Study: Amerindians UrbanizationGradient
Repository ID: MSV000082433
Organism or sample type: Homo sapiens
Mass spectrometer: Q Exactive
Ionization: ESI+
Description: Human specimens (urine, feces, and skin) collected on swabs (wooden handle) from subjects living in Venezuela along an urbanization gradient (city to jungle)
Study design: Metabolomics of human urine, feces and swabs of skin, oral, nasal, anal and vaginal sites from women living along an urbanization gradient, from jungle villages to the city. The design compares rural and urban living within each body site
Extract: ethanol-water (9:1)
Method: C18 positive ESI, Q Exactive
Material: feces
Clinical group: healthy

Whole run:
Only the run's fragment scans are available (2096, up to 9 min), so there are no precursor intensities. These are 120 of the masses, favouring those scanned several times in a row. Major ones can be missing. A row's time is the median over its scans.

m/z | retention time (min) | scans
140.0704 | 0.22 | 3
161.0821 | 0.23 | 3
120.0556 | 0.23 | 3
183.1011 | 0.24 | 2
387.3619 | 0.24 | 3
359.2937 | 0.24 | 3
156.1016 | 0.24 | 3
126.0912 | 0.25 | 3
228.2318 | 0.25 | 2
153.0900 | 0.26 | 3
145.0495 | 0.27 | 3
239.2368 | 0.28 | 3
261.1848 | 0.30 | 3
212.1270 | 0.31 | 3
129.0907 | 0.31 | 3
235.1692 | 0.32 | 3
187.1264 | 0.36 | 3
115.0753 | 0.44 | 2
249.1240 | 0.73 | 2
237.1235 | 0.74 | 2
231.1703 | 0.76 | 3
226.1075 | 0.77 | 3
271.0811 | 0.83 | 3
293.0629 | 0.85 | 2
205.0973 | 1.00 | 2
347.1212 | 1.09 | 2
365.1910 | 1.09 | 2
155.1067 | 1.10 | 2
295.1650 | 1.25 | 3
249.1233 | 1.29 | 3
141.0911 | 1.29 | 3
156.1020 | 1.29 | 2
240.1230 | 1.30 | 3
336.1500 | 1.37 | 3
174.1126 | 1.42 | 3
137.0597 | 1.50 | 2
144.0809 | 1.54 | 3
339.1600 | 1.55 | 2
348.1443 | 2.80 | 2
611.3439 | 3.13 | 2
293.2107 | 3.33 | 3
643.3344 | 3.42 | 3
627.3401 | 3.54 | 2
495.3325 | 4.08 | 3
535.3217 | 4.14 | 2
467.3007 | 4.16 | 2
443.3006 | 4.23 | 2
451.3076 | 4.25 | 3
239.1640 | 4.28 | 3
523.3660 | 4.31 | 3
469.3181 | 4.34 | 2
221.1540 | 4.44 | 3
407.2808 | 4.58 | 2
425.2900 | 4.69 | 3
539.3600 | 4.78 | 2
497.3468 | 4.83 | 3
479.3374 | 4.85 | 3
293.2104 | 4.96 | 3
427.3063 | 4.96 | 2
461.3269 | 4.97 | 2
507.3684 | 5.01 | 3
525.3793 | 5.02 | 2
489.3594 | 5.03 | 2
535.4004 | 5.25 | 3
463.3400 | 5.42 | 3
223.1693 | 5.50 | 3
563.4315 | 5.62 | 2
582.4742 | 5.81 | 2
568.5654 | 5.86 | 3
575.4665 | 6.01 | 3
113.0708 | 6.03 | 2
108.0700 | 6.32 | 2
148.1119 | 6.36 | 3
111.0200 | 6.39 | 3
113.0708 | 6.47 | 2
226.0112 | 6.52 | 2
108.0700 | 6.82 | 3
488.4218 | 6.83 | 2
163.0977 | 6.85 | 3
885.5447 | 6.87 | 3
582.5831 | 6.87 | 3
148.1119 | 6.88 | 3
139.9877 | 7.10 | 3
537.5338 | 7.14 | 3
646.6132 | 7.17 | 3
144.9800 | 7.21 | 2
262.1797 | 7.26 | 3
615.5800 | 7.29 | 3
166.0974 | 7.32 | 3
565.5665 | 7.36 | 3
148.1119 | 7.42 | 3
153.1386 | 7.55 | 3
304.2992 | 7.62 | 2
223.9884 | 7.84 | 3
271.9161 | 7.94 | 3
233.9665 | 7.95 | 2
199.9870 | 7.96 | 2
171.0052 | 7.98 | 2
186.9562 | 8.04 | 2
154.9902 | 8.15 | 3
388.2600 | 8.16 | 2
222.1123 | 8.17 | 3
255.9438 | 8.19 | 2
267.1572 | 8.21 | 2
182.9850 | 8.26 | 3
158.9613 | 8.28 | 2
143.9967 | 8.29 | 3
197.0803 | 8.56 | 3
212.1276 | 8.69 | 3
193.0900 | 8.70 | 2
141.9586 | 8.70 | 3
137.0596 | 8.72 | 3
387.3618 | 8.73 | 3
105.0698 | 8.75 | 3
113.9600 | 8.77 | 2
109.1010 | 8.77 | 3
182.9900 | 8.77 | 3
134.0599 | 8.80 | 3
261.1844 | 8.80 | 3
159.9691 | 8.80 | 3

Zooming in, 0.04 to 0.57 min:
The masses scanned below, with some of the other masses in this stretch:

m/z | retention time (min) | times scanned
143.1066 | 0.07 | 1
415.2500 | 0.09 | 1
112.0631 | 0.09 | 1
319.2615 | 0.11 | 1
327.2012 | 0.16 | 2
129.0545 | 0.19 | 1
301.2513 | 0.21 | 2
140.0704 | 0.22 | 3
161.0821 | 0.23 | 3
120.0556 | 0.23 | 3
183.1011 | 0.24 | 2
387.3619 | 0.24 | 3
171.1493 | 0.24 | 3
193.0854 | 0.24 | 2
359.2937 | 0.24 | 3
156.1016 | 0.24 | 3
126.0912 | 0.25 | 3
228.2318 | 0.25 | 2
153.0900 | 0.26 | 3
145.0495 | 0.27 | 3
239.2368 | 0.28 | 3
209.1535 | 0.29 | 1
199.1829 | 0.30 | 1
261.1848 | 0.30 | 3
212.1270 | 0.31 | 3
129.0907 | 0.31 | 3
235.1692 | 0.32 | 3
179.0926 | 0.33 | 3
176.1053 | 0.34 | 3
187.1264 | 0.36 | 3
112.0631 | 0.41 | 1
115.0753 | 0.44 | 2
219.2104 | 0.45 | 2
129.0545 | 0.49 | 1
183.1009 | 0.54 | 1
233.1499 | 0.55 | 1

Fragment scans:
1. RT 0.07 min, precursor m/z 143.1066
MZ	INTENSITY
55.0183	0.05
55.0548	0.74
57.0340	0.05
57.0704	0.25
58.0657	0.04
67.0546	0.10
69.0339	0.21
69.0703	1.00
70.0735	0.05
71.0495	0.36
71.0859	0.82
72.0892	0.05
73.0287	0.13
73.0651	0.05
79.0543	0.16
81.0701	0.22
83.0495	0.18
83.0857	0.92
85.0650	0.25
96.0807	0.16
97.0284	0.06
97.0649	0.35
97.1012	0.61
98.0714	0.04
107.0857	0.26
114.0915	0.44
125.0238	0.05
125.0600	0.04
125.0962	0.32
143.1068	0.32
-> Likely formula C8H14O2 ([M+H]+, ion C8H15O2+). (p = 0.81).
Candidates for C8H14O2 [M+H]+, with the chance of each: 0.10 CCCC1CCCC(=O)O1; 0.90 none of these
Assigned peaks: 143.1068 precursor; 125.0962 C8H13O+ (loss of H2O); 107.0857 C8H11+ (loss of 2 H2O); 97.1012 C7H13+ (loss of CH2O2); 97.0649 C6H9O+ (loss of C2H6O); 85.0650 C5H9O+ (loss of C3H6O); 83.0857 C6H11+ (loss of C2H4O2); 83.0495 C5H7O+ (loss of C3H8O); 81.0701 C6H9+ (loss of C2H6O2); 79.0543 C6H7+; 73.0651 C4H9O+ (loss of C4H6O); 73.0287 C3H5O2+ (loss of C5H10); 71.0859 C5H11+ (loss of C3H4O2); 71.0495 C4H7O+ (loss of C4H8O); 69.0703 C5H9+ (loss of C3H6O2); 69.0339 C4H5O+ (loss of C4H10O); 67.0546 C5H7+ (loss of C3H8O2); 57.0704 C4H9+ (loss of C4H6O2); 57.0340 C3H5O+ (loss of C5H10O); 55.0548 C4H7+ (loss of C4H8O2); 55.0183 C3H3O+ (loss of C5H12O)

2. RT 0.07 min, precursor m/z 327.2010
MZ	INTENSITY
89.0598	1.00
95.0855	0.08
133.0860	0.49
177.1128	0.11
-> [M+H]+ of C14H30O8; best candidate, uncertain: heptaethylene glycol, OCCOCCOCCOCCOCCOCCOCCO. (p = 0.67).
Candidates for C14H30O8 [M+H]+, with the chance of each: 0.67 heptaethylene glycol, OCCOCCOCCOCCOCCOCCOCCO; 0.33 none of these
Assigned peaks: 177.1128 C8H17O4+ (loss of C6H14O4); 133.0860 C6H13O3+ (loss of C8H18O5); 95.0855 C7H11+; 89.0598 C4H9O2+

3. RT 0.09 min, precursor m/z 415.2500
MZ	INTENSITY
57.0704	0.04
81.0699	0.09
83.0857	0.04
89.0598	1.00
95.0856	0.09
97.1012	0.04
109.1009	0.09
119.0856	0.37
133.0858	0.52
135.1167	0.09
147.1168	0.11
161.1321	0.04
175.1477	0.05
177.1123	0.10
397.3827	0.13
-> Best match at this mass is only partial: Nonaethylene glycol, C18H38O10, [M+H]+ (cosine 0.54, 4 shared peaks). Formula candidates: C22H39O5S+ 0.17; C25H35O5+ 0.10. Small ions: 147.1168 C11H15+, 135.1167 C10H15+, 119.0856 C9H11+, 109.1009 C8H13+, 95.0856 C7H11+, 89.0598 C4H9O2+, 81.0699 C6H9+. Possible markers: 89.0598 (polyethylene glycol unit).

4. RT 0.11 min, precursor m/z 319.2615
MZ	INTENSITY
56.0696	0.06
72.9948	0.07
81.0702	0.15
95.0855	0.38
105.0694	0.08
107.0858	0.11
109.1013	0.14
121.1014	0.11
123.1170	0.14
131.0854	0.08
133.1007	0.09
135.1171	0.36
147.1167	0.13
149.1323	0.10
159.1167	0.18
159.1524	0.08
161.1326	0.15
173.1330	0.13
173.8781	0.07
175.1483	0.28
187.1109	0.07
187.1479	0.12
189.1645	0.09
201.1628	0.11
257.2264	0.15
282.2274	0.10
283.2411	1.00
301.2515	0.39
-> [M+H]+ of C21H34O2; a weak lead is 3alpha-hydroxy-5alpha-pregnan-20-one, CC(=O)C1CCC2C3CCC4CC(O)CCC4(C)C3CCC12C or something close to it. (p = 0.51). Class: Steroids and steroid derivatives.
Candidates for C21H34O2 [M+H]+, with the chance of each: 0.18 3alpha-hydroxy-5alpha-pregnan-20-one, CC(=O)C1CCC2C3CCC4CC(O)CCC4(C)C3CCC12C; 0.06 CC(=O)C1CCC2C3CCC4CC(C)(O)CCC4C3CCC12C; 0.04 CC(=O)C1CCC2C3CCC4(C)CC(O)CCC4C3CCC12C; 0.03 CC=C1CCC2C3CCC4CC(O)CCC4(C)C3C(O)CC12C; 0.69 none of these
Assigned peaks: 301.2515 C21H33O+ (loss of H2O); 283.2411 C21H31+ (loss of 2 H2O); 257.2264 C19H29+ (loss of C2H6O2); 201.1628 C15H21+ (loss of C6H14O2); 189.1645 C14H21+ (loss of C7H14O2); 187.1479 C14H19+ (loss of C7H16O2); 175.1483 C13H19+ (loss of C8H16O2); 173.1330 C13H17+ (loss of C8H18O2); 161.1326 C12H17+ (loss of C9H18O2); 159.1167 C12H15+ (loss of C9H20O2); 149.1323 C11H17+ (loss of C10H18O2); 147.1167 C11H15+ (loss of C10H20O2); 135.1171 C10H15+ (loss of C11H20O2); 133.1007 C10H13+ (loss of C11H22O2); 131.0854 C10H11+ (loss of C11H24O2); 123.1170 C9H15+ (loss of C12H20O2); 109.1013 C8H13+; 107.0858 C8H11+; 105.0694 C8H9+; 95.0855 C7H11+; 81.0702 C6H9+

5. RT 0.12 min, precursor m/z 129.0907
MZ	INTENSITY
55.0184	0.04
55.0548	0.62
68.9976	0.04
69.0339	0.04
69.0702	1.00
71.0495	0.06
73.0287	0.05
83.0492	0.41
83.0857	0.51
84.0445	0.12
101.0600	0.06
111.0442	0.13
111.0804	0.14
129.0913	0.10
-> Likely formula C7H12O2 ([M+H]+, ion C7H13O2+). (p = 0.88).
Assigned peaks: 129.0913 precursor; 111.0804 C7H11O+ (loss of H2O); 101.0600 C5H9O2+ (loss of C2H4); 83.0857 C6H11+ (loss of CH2O2); 83.0492 C5H7O+ (loss of C2H6O); 73.0287 C3H5O2+ (loss of C4H8); 71.0495 C4H7O+ (loss of C3H6O); 69.0702 C5H9+ (loss of C2H4O2); 69.0339 C4H5O+ (loss of C3H8O); 55.0548 C4H7+ (loss of C3H6O2); 55.0184 C3H3O+ (loss of C4H10O)

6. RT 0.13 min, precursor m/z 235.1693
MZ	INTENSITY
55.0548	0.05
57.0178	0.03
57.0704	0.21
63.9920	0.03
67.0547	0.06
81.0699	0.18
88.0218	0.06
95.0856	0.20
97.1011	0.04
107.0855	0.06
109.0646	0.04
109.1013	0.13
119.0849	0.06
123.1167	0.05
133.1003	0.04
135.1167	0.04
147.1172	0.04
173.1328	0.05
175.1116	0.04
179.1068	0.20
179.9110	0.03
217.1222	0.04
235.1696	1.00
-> Likely formula C15H22O2 ([M+H]+, ion C15H23O2+). (p = 0.84).
Assigned peaks: 235.1696 precursor; 179.1068 C11H15O2+ (loss of C4H8); 175.1116 C12H15O+ (loss of C3H8O); 173.1328 C13H17+ (loss of C2H6O2); 147.1172 C11H15+ (loss of C4H8O2); 135.1167 C10H15+ (loss of C5H8O2); 133.1003 C10H13+ (loss of C5H10O2); 123.1167 C9H15+ (loss of C6H8O2); 119.0849 C9H11+ (loss of C6H12O2); 109.1013 C8H13+ (loss of C7H10O2); 109.0646 C7H9O+ (loss of C8H14O); 107.0855 C8H11+ (loss of C7H12O2); 97.1011 C7H13+ (loss of C8H10O2); 95.0856 C7H11+ (loss of C8H12O2); 81.0699 C6H9+ (loss of C9H14O2); 67.0547 C5H7+ (loss of C10H16O2); 57.0704 C4H9+ (loss of C11H14O2); 55.0548 C4H7+ (loss of C11H16O2)

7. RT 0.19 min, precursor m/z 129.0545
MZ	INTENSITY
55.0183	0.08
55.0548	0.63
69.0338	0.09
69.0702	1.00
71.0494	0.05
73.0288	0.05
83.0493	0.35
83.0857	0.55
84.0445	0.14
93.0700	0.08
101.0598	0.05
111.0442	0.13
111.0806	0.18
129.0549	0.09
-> Likely formula C6H8O3 ([M+H]+, ion C6H9O3+). (p = 0.81).
Assigned peaks: 129.0549 precursor; 111.0442 C6H7O2+ (loss of H2O); 101.0598 C5H9O2+ (loss of CO); 83.0493 C5H7O+ (loss of CH2O2); 73.0288 C3H5O2+ (loss of C3H4O); 71.0494 C4H7O+ (loss of C2H2O2); 69.0338 C4H5O+ (loss of C2H4O2); 55.0548 C4H7+ (loss of C2H2O3); 55.0183 C3H3O+ (loss of C3H6O2)

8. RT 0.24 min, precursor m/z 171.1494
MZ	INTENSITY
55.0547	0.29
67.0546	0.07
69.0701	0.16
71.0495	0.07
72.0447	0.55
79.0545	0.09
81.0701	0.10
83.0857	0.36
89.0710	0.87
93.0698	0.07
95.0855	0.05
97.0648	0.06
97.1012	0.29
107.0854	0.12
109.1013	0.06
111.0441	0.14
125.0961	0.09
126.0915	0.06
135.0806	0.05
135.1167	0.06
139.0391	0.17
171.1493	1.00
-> Likely 3-Cyclohexyl-1,1-dimethylurea, CN(C)C(=O)NC1CCCCC1 (C9H18N2O, [M+H]+). (p = 0.73).
Candidates for C9H18N2O [M+H]+, with the chance of each: 0.73 3-Cyclohexyl-1,1-dimethylurea, CN(C)C(=O)NC1CCCCC1; 0.05 N,N,4,4,6-pentamethyl-5,6-dihydro-1,3-oxazin-2-amine, CC1CC(C)(C)N=C(N(C)C)O1; 0.22 none of these
Assigned peaks: 171.1493 precursor; 126.0915 C7H12NO+ (loss of C2H7N); 125.0961 C8H13O+ (loss of CH6N2); 109.1013 C8H13+ (loss of CH6N2O); 107.0854 C8H11+; 97.1012 C7H13+ (loss of C2H6N2O); 97.0648 C6H9O+ (loss of C3H10N2); 95.0855 C7H11+ (loss of C2H8N2O); 93.0698 C7H9+; 89.0710 C3H9N2O+ (loss of C6H10); 83.0857 C6H11+ (*C1CCCCC1); 81.0701 C6H9+ (loss of C3H10N2O); 79.0545 C6H7+; 72.0447 C3H6NO+ (loss of C6H13N); 71.0495 C4H7O+ (loss of C5H12N2); 69.0701 C5H9+ (loss of C4H10N2O); 67.0546 C5H7+ (loss of C4H12N2O); 55.0547 C4H7+ (loss of C5H12N2O)

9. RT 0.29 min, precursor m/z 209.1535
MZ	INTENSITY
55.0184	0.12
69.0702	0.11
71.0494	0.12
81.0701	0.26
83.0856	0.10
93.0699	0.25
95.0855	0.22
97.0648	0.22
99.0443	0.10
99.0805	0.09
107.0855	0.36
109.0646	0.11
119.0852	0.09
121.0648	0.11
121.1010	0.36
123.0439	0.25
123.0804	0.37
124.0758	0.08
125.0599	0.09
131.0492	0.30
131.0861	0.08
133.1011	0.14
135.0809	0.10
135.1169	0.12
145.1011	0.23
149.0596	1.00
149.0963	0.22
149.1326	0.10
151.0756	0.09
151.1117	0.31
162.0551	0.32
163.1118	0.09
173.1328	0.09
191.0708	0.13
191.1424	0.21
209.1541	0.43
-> Likely formula C13H20O2 ([M+H]+, ion C13H21O2+). (p = 0.85).
Candidates for C13H20O2 [M+H]+, with the chance of each: 0.17 CC(=O)C=CC12OC1(C)CCCC2(C)C; 0.05 CC1CC=C2C(C)(C)CC(=O)CC2(C)O1; 0.04 CC1=CC(=O)CC(C)(C)C1C=CC(C)O; 0.74 none of these
Assigned peaks: 209.1541 precursor; 191.1424 C13H19O+ (loss of H2O); 173.1328 C13H17+ (loss of 2 H2O); 163.1118 C11H15O+ (loss of C2H6O); 151.1117 C10H15O+ (loss of C3H6O); 151.0756 C9H11O2+ (loss of C4H10); 149.1326 C11H17+ (loss of C2H4O2); 149.0963 C10H13O+ (loss of C3H8O); 145.1011 C11H13+; 135.1169 C10H15+ (loss of C3H6O2); 135.0809 C9H11O+ (loss of C4H10O); 133.1011 C10H13+ (loss of C3H8O2); 131.0861 C10H11+; 125.0599 C7H9O2+ (loss of C6H12); 123.0804 C8H11O+ (loss of C5H10O); 123.0439 C7H7O2+ (loss of C6H14); 121.0648 C8H9O+ (loss of C5H12O); 119.0852 C9H11+ (loss of C4H10O2); 109.0646 C7H9O+ (loss of C6H12O); 107.0855 C8H11+ (loss of C5H10O2); 99.0805 C6H11O+ (loss of C7H10O); 99.0443 C5H7O2+ (loss of C8H14); 97.0648 C6H9O+ (loss of C7H12O); 95.0855 C7H11+ (loss of C6H10O2); 93.0699 C7H9+ (loss of C6H12O2); 83.0856 C6H11+ (loss of C7H10O2); 81.0701 C6H9+ (loss of C7H12O2); 71.0494 C4H7O+ (loss of C9H14O); 69.0702 C5H9+ (loss of C8H12O2); 55.0184 C3H3O+ (loss of C10H18O)

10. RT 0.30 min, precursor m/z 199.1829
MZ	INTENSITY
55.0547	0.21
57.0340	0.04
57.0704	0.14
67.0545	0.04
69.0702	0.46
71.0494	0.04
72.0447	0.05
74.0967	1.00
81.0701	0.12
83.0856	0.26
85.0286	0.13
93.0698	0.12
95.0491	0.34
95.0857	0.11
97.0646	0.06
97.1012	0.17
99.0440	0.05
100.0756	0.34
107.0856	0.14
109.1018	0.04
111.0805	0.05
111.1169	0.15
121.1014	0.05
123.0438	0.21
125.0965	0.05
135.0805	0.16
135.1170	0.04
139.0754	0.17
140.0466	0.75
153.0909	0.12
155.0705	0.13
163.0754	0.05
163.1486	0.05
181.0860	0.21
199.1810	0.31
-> Small ions: 57.0704 C4H9+.

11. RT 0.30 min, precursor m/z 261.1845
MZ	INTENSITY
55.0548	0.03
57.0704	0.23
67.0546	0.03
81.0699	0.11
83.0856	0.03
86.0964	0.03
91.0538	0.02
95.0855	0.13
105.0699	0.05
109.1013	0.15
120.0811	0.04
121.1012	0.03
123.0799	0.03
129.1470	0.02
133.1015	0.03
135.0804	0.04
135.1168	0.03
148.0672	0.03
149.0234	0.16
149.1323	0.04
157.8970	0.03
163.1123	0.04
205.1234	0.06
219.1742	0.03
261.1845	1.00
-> Losses from the precursor: C2H2O to 219.1742, C4H8 to 205.1234. Small ions: 149.1323 C11H17+, 135.1168 C10H15+, 133.1015 C10H13+, 109.1013 C8H13+, 105.0699 C8H9+, 95.0855 C7H11+, 91.0538 C7H7+, 86.0964 C5H12N+, 83.0856 C6H11+, 81.0699 C6H9+, 67.0546 C5H7+, 57.0704 C4H9+, 55.0548 C4H7+.

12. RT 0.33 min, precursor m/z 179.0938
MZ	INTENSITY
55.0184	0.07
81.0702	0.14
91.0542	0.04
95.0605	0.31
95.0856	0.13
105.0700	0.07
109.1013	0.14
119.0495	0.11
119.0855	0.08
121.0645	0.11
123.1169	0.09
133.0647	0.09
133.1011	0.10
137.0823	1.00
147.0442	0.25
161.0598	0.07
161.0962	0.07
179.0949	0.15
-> Ion formula probably C8H11N4O+. A better scan would help confirm this. (p = 0.71).
Assigned peaks: 179.0949 precursor; 137.0823 C6H9N4+ (loss of C2H2O); 95.0605 C5H7N2+ (loss of C3H4N2O); 81.0702 C6H9+ (loss of C2H2N4O); 55.0184 C3H3O+ (loss of C5H8N4)

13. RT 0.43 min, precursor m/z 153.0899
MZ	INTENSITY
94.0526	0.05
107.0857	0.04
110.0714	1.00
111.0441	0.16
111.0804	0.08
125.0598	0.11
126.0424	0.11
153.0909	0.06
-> Likely formula C9H12O2 ([M+H]+, ion C9H13O2+).

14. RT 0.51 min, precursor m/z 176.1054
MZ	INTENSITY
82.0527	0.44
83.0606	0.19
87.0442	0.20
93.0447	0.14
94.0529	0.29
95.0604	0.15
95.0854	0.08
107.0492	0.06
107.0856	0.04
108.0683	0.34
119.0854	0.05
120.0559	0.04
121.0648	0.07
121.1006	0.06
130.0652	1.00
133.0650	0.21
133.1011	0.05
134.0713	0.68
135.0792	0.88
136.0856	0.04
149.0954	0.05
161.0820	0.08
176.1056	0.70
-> Ion formula probably C11H14NO+. This spectrum alone may not be enough to confirm it.

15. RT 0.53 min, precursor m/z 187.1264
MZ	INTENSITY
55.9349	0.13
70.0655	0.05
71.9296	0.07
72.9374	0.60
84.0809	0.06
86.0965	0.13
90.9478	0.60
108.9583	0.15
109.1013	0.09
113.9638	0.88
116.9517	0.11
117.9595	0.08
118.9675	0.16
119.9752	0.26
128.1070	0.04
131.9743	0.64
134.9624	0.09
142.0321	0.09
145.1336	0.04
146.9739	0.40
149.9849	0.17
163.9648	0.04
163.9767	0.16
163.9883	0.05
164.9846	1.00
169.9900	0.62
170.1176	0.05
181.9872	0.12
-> Small ions: 109.1013 C8H13+, 86.0965 C5H12N+, 84.0809 C5H10N+.

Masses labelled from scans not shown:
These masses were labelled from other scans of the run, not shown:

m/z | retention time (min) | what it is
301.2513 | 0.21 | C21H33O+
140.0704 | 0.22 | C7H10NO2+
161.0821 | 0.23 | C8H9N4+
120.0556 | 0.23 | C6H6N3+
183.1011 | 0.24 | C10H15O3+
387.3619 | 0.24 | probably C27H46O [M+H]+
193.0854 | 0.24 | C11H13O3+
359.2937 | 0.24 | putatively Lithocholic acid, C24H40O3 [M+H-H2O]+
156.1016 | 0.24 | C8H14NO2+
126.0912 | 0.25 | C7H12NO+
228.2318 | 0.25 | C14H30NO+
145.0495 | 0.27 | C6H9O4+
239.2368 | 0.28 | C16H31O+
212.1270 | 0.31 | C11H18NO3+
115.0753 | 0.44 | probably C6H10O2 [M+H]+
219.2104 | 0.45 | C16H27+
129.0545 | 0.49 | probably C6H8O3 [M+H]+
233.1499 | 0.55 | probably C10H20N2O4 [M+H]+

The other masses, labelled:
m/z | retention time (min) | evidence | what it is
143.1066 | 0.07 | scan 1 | probably C8H14O2 [M+H]+
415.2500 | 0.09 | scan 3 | unlabelled
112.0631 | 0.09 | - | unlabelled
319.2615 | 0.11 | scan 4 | tentatively 3alpha-hydroxy-5alpha-pregnan-20-one or an isomer, C21H34O2 [M+H]+
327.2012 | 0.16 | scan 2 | tentatively heptaethylene glycol, C14H30O8 [M+H]+, usually a lab contaminant
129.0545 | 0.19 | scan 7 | probably C6H8O3 [M+H]+
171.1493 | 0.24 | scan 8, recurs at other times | likely 3-Cyclohexyl-1,1-dimethylurea, C9H18N2O [M+H]+ (perhaps background, or a peak's tail)
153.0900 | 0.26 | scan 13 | probably C9H12O2 [M+H]+
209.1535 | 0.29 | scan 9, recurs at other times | probably C13H20O2 [M+H]+ (perhaps background, or a peak's tail)
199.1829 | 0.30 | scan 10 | unlabelled
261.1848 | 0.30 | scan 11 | unlabelled
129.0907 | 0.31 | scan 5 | probably C7H12O2 [M+H]+
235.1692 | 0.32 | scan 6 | probably C15H22O2 [M+H]+
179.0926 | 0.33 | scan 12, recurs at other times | tentatively C8H11N4O+ (perhaps background, or a peak's tail)
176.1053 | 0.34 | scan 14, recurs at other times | tentatively C11H14NO+ (perhaps background, or a peak's tail)
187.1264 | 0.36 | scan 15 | unlabelled
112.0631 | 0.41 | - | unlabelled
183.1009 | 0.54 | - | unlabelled